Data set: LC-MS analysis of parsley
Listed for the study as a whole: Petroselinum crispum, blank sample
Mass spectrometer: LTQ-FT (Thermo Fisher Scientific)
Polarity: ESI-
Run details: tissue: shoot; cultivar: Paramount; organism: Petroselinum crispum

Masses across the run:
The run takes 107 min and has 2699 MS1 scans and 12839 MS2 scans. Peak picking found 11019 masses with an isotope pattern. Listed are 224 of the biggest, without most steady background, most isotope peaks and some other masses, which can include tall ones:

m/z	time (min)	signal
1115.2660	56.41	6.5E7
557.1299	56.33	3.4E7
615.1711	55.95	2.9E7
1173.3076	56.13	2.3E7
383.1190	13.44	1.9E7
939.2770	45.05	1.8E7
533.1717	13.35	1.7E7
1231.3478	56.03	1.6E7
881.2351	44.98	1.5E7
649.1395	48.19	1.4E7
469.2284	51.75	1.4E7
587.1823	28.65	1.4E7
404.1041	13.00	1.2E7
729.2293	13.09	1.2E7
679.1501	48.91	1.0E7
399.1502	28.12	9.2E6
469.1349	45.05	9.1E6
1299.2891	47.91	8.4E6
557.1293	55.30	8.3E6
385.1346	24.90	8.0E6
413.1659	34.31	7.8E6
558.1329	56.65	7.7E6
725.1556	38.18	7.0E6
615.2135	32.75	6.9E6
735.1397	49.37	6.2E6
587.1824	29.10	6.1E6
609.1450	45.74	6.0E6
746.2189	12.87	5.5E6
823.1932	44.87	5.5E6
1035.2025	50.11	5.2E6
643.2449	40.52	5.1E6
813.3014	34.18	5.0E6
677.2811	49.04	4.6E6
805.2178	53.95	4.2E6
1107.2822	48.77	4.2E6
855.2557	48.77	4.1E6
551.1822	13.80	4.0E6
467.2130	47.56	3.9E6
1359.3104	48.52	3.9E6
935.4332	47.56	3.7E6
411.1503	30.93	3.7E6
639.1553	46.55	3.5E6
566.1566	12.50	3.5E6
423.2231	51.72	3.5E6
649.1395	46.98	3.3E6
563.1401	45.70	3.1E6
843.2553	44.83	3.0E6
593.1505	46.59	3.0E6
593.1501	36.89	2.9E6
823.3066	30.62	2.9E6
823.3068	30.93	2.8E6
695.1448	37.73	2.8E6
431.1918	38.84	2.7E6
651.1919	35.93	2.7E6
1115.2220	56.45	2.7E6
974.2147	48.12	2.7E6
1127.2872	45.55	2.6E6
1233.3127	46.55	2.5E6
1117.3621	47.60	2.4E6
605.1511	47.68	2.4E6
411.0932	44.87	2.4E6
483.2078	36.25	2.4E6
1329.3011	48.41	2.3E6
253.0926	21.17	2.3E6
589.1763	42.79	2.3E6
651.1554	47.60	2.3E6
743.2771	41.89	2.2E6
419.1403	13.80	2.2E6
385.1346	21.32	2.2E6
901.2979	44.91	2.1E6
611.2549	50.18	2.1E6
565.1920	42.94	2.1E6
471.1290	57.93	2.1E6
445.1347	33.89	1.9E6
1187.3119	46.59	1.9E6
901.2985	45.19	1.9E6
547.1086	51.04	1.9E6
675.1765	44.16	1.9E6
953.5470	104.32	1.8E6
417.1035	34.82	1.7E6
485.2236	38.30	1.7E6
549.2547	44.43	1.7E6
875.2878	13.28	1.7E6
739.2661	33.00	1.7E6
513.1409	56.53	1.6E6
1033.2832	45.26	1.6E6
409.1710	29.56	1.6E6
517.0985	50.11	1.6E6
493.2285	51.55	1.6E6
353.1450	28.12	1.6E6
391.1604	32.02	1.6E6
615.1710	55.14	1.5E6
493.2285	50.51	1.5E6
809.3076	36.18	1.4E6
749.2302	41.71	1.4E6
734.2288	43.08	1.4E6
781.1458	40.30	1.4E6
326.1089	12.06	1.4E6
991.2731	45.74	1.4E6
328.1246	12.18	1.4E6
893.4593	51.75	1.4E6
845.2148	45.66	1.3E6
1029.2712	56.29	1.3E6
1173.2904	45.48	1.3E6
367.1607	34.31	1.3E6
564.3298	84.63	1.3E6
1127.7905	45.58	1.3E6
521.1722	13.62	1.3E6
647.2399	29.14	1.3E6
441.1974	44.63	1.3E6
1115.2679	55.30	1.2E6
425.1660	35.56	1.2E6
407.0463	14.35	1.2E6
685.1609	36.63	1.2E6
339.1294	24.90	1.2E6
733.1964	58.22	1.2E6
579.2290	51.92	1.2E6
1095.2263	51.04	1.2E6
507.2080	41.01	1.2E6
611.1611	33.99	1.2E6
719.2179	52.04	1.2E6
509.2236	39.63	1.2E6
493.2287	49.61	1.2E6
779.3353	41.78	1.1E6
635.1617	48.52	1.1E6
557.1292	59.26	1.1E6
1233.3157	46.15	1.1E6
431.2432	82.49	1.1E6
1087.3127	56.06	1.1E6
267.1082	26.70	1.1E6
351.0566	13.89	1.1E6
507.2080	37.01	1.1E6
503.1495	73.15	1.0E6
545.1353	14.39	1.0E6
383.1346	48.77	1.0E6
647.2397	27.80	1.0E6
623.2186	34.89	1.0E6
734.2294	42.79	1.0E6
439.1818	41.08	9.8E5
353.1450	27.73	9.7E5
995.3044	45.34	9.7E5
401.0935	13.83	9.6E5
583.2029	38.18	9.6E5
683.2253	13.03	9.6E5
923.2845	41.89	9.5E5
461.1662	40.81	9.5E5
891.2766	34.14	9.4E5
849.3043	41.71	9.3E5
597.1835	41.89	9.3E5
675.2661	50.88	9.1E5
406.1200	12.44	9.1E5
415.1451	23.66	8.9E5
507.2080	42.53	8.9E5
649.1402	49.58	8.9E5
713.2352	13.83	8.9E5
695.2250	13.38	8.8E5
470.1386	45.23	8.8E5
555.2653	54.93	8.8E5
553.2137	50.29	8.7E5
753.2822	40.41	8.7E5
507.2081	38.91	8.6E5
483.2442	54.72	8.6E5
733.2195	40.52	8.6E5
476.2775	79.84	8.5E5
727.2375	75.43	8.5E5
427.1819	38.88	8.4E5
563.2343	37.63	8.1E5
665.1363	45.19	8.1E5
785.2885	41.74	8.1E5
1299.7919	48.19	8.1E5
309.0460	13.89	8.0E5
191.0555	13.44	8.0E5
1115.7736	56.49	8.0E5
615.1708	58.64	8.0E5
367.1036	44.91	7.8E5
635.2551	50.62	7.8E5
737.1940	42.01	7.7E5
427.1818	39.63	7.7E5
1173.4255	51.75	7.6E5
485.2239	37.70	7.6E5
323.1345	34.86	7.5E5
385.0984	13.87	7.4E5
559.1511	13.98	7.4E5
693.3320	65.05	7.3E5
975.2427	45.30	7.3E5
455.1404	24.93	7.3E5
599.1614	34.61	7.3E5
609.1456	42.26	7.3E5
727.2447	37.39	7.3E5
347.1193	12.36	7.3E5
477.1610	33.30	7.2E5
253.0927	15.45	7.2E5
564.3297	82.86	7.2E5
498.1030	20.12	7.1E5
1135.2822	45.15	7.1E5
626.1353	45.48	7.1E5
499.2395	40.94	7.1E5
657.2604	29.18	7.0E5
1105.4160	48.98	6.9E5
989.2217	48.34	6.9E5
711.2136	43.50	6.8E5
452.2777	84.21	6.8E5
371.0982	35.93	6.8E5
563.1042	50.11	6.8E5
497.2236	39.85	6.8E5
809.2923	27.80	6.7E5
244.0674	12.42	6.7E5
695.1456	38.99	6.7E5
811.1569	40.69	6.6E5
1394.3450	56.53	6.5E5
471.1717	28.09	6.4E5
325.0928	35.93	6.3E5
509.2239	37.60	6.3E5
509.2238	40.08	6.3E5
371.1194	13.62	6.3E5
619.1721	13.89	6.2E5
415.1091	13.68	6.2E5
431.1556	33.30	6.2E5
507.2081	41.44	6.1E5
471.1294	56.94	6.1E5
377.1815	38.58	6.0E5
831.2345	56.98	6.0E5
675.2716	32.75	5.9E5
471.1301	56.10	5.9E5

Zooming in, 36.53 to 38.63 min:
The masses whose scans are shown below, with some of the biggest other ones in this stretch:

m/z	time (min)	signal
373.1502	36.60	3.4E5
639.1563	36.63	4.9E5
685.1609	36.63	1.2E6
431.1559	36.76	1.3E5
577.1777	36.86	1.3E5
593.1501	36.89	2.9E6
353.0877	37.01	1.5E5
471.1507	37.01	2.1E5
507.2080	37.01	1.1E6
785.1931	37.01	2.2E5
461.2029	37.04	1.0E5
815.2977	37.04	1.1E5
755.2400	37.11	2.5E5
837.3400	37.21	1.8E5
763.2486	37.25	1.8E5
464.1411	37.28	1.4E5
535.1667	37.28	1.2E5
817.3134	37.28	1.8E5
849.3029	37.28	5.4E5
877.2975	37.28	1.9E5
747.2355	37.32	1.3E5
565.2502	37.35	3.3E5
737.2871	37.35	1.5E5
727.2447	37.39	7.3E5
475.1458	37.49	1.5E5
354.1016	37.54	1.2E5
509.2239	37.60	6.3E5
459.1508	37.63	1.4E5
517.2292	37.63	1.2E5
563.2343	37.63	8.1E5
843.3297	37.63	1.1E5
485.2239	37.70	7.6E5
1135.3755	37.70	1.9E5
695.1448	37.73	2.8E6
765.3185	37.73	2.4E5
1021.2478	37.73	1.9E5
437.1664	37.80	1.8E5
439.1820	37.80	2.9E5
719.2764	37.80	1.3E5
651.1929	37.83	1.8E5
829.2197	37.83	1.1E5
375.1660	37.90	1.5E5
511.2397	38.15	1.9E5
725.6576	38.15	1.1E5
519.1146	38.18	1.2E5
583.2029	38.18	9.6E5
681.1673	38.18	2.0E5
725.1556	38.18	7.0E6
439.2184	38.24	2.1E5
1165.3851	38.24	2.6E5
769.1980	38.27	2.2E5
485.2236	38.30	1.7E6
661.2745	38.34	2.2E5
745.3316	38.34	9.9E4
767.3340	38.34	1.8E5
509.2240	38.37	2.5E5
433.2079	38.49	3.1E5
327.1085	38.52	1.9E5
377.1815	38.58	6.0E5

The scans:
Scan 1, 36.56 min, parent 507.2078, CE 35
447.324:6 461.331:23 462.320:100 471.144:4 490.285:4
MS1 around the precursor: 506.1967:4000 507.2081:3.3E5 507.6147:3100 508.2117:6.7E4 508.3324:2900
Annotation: Composition C22H35O13-; not identified further. A better scan would help confirm this. Much of the strong signal is not assigned to this ion.

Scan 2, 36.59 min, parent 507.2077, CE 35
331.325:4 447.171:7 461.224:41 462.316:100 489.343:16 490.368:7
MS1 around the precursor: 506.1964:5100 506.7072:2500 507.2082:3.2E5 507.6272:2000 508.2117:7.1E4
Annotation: Composition C22H35O13-; not identified further. A better scan would help confirm this. Much of the strong signal is not assigned to this ion.

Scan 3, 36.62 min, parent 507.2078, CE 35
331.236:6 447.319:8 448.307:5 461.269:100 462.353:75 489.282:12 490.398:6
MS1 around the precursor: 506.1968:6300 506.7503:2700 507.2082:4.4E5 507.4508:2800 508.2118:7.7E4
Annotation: Composition C22H35O13-; not identified further. A better scan would help confirm this. Much of the strong signal is not assigned to this ion.

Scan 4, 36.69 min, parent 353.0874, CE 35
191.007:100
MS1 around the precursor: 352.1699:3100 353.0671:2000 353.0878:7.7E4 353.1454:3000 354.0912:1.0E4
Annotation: Composition C16H17O9-; not identified further. A better scan would help confirm this. Much of the strong signal is not assigned to this ion.

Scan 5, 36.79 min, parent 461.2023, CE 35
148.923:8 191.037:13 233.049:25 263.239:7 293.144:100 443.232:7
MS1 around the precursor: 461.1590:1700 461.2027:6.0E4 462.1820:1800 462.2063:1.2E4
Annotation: Best ion formula, uncertain: C21H33O11-. This ion alone may not settle the call.

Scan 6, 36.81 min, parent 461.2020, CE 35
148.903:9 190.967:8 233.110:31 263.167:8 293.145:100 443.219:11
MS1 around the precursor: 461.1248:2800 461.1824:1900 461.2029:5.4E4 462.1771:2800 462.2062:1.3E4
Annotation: Best ion formula, uncertain: C21H33O11-. This ion alone may not settle the call.

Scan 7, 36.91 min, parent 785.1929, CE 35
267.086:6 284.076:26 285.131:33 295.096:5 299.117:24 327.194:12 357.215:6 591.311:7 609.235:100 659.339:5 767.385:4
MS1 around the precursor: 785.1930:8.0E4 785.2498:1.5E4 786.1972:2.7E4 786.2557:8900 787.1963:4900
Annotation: Best ion formula, uncertain: C37H37O19-. A better scan would help confirm this.

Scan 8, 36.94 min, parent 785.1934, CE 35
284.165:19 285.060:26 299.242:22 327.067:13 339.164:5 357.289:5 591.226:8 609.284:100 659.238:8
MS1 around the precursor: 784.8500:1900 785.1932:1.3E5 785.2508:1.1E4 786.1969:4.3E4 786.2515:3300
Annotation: Best ion formula, uncertain: C37H37O19-. A better scan would help confirm this. Much of the strong signal is not assigned to this ion.

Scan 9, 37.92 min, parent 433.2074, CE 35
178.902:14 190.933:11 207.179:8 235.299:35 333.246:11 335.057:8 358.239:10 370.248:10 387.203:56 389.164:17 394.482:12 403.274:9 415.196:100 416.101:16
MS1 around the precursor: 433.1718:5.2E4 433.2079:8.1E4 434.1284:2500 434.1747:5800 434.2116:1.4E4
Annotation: Best ion formula, uncertain: C20H33O10-. Estimated probability 0.81.
Peak formulas, by exact mass: 415.196 C20H31O9- | 387.203 C19H31O8-

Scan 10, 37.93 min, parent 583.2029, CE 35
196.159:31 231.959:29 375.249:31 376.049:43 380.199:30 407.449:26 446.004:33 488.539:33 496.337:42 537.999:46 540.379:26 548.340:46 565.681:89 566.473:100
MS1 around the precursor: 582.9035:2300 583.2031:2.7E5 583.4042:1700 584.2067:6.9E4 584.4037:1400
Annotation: Best ion formula, uncertain: C27H35O14-. A better scan would help confirm this. Much of the strong signal is not assigned to this ion.

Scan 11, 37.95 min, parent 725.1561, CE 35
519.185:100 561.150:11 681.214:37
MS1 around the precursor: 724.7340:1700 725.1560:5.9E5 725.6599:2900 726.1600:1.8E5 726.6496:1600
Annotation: Best ion formula, uncertain: C31H33O20-. A better scan would help confirm this.

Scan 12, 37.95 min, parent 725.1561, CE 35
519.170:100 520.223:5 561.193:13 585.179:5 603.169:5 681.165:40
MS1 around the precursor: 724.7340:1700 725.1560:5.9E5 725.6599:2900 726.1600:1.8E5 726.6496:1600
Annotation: Best ion formula, uncertain: C31H33O20-. A better scan would help confirm this.

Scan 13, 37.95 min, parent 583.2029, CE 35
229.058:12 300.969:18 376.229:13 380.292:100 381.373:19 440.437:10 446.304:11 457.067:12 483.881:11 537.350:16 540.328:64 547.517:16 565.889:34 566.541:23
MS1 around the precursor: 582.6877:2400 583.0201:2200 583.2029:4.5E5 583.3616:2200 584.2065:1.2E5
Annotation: Best ion formula, uncertain: C27H35O14-. Much of the strong signal is not assigned to this ion.

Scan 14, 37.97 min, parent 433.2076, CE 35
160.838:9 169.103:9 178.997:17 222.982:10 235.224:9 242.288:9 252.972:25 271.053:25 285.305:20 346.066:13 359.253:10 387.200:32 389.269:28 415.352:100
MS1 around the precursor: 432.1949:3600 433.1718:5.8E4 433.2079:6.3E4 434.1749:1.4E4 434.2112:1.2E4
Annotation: Best ion formula, uncertain: C20H33O10-. Much of the strong signal is not assigned to this ion. The spectrum may be mixed.

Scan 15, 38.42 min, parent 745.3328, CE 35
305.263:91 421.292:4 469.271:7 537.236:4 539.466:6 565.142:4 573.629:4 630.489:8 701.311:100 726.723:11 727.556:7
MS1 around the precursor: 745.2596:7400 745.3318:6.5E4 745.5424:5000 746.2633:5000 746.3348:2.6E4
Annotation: Formula candidates: C42H53N2O6S2- 0.49.

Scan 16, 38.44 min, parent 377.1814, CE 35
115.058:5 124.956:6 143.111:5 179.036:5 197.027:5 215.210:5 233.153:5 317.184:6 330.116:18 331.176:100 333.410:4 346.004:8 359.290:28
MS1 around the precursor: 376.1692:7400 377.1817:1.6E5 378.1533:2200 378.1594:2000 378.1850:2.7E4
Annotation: Best ion formula, uncertain: C17H29O9-. Estimated probability 0.77.
Peak formulas, by exact mass: 331.176 C16H27O7- | 179.036 C9H7O4-

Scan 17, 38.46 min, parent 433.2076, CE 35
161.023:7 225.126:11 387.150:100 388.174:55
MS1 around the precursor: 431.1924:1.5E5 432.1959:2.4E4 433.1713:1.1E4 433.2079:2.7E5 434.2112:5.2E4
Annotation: Best ion formula, uncertain: C20H33O10-. A better scan would help confirm this. Much of the strong signal is not assigned to this ion.

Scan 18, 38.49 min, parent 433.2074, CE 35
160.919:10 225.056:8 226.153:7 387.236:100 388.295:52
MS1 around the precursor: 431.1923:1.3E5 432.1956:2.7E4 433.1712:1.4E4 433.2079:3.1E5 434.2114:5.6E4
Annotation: Best ion formula, uncertain: C20H33O10-. A better scan would help confirm this. Much of the strong signal is not assigned to this ion.

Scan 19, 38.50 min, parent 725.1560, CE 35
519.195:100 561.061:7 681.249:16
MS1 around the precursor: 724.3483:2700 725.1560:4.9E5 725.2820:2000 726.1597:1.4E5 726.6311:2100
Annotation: Best ion formula, uncertain: C29H32F3O18-. This ion alone may not settle the call. Much of the strong signal is not assigned to this ion.

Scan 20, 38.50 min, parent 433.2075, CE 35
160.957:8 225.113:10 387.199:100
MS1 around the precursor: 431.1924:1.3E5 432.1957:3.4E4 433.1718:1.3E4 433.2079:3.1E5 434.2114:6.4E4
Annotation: Best ion formula, uncertain: C20H33O10-. A better scan would help confirm this.

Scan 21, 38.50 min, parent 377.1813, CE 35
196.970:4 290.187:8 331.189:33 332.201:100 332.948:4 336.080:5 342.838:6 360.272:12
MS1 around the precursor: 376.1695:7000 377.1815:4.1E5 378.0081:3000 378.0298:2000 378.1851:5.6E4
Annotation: Best ion formula, uncertain: C17H29O9-. A better scan would help confirm this. Much of the strong signal is not assigned to this ion.

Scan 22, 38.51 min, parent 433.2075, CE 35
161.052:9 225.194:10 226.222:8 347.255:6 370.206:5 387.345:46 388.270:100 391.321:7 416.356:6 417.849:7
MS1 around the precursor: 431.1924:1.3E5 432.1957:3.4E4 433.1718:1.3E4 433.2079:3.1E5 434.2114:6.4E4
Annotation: Best ion formula, uncertain: C20H33O10-. A better scan would help confirm this. Much of the strong signal is not assigned to this ion.

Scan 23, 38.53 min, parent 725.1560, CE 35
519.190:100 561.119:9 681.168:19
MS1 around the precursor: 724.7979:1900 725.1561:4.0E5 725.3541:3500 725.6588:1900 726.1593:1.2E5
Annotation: Best ion formula, uncertain: C29H32F3O18-. This ion alone may not settle the call.

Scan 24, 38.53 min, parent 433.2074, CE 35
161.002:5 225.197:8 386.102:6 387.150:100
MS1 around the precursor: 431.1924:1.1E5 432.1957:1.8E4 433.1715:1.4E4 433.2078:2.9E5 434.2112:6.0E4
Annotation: Best ion formula, uncertain: C20H33O10-. A better scan would help confirm this. Much of the strong signal is not assigned to this ion.

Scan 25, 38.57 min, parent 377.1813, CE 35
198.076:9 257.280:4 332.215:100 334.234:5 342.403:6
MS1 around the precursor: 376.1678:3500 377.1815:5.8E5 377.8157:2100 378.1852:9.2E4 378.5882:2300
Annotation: Best ion formula, uncertain: C17H29O9-. A better scan would help confirm this. Much of the strong signal is not assigned to this ion.

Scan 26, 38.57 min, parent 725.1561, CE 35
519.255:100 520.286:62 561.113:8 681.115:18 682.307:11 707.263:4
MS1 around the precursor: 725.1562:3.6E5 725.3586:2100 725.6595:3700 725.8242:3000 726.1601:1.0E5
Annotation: Best ion formula, uncertain: C29H32F3O18-. This ion alone may not settle the call. Much of the strong signal is not assigned to this ion.

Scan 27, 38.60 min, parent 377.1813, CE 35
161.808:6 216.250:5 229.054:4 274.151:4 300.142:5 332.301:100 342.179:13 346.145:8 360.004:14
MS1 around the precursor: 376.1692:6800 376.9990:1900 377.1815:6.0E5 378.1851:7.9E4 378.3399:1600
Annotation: Best ion formula, uncertain: C17H29O9-. A better scan would help confirm this. Much of the strong signal is not assigned to this ion.

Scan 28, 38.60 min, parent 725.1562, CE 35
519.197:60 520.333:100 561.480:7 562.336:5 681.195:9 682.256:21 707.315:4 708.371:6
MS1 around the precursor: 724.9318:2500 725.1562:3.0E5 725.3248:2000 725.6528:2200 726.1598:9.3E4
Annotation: Best ion formula, uncertain: C29H32F3O18-. This ion alone may not settle the call. Much of the strong signal is not assigned to this ion.

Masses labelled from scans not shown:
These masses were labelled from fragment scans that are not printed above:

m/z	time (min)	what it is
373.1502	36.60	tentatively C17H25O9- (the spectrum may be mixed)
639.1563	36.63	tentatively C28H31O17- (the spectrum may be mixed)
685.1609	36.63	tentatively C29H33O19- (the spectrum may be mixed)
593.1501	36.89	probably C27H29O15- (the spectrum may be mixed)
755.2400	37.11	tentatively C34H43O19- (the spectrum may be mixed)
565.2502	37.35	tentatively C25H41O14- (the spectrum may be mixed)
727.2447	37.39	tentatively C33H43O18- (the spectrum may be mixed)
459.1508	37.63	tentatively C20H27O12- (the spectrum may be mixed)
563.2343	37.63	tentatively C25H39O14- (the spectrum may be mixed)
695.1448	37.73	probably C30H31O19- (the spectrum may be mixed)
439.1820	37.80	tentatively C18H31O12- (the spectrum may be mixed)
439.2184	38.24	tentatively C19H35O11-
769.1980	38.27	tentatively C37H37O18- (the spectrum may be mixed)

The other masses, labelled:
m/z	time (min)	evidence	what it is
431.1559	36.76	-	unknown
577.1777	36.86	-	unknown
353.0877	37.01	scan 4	probably C16H17O9- (the spectrum may be mixed)
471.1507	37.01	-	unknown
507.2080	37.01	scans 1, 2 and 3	probably C22H35O13- (the spectrum may be mixed)
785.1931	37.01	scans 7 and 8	tentatively C37H37O19-
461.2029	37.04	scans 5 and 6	tentatively C21H33O11-
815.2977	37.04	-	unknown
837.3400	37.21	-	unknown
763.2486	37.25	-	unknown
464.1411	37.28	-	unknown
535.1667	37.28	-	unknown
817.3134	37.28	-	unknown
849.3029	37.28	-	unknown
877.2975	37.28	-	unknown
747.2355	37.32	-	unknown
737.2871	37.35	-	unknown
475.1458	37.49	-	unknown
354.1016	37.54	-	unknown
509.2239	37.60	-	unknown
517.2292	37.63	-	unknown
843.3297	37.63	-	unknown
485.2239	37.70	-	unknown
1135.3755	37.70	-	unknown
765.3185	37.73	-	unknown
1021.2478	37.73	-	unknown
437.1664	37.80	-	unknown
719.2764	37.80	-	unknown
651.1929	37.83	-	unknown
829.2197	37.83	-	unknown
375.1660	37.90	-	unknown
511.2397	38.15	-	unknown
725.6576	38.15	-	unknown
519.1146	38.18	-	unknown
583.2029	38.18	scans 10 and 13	tentatively C27H35O14- (the spectrum may be mixed)
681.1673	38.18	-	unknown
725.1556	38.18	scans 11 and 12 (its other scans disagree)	tentatively C31H33O20-
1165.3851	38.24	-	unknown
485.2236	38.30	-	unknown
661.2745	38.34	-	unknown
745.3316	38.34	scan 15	unknown
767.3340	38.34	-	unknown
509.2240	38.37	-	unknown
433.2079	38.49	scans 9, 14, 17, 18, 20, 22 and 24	tentatively C20H33O10-
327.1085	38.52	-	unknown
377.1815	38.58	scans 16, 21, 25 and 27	tentatively C17H29O9-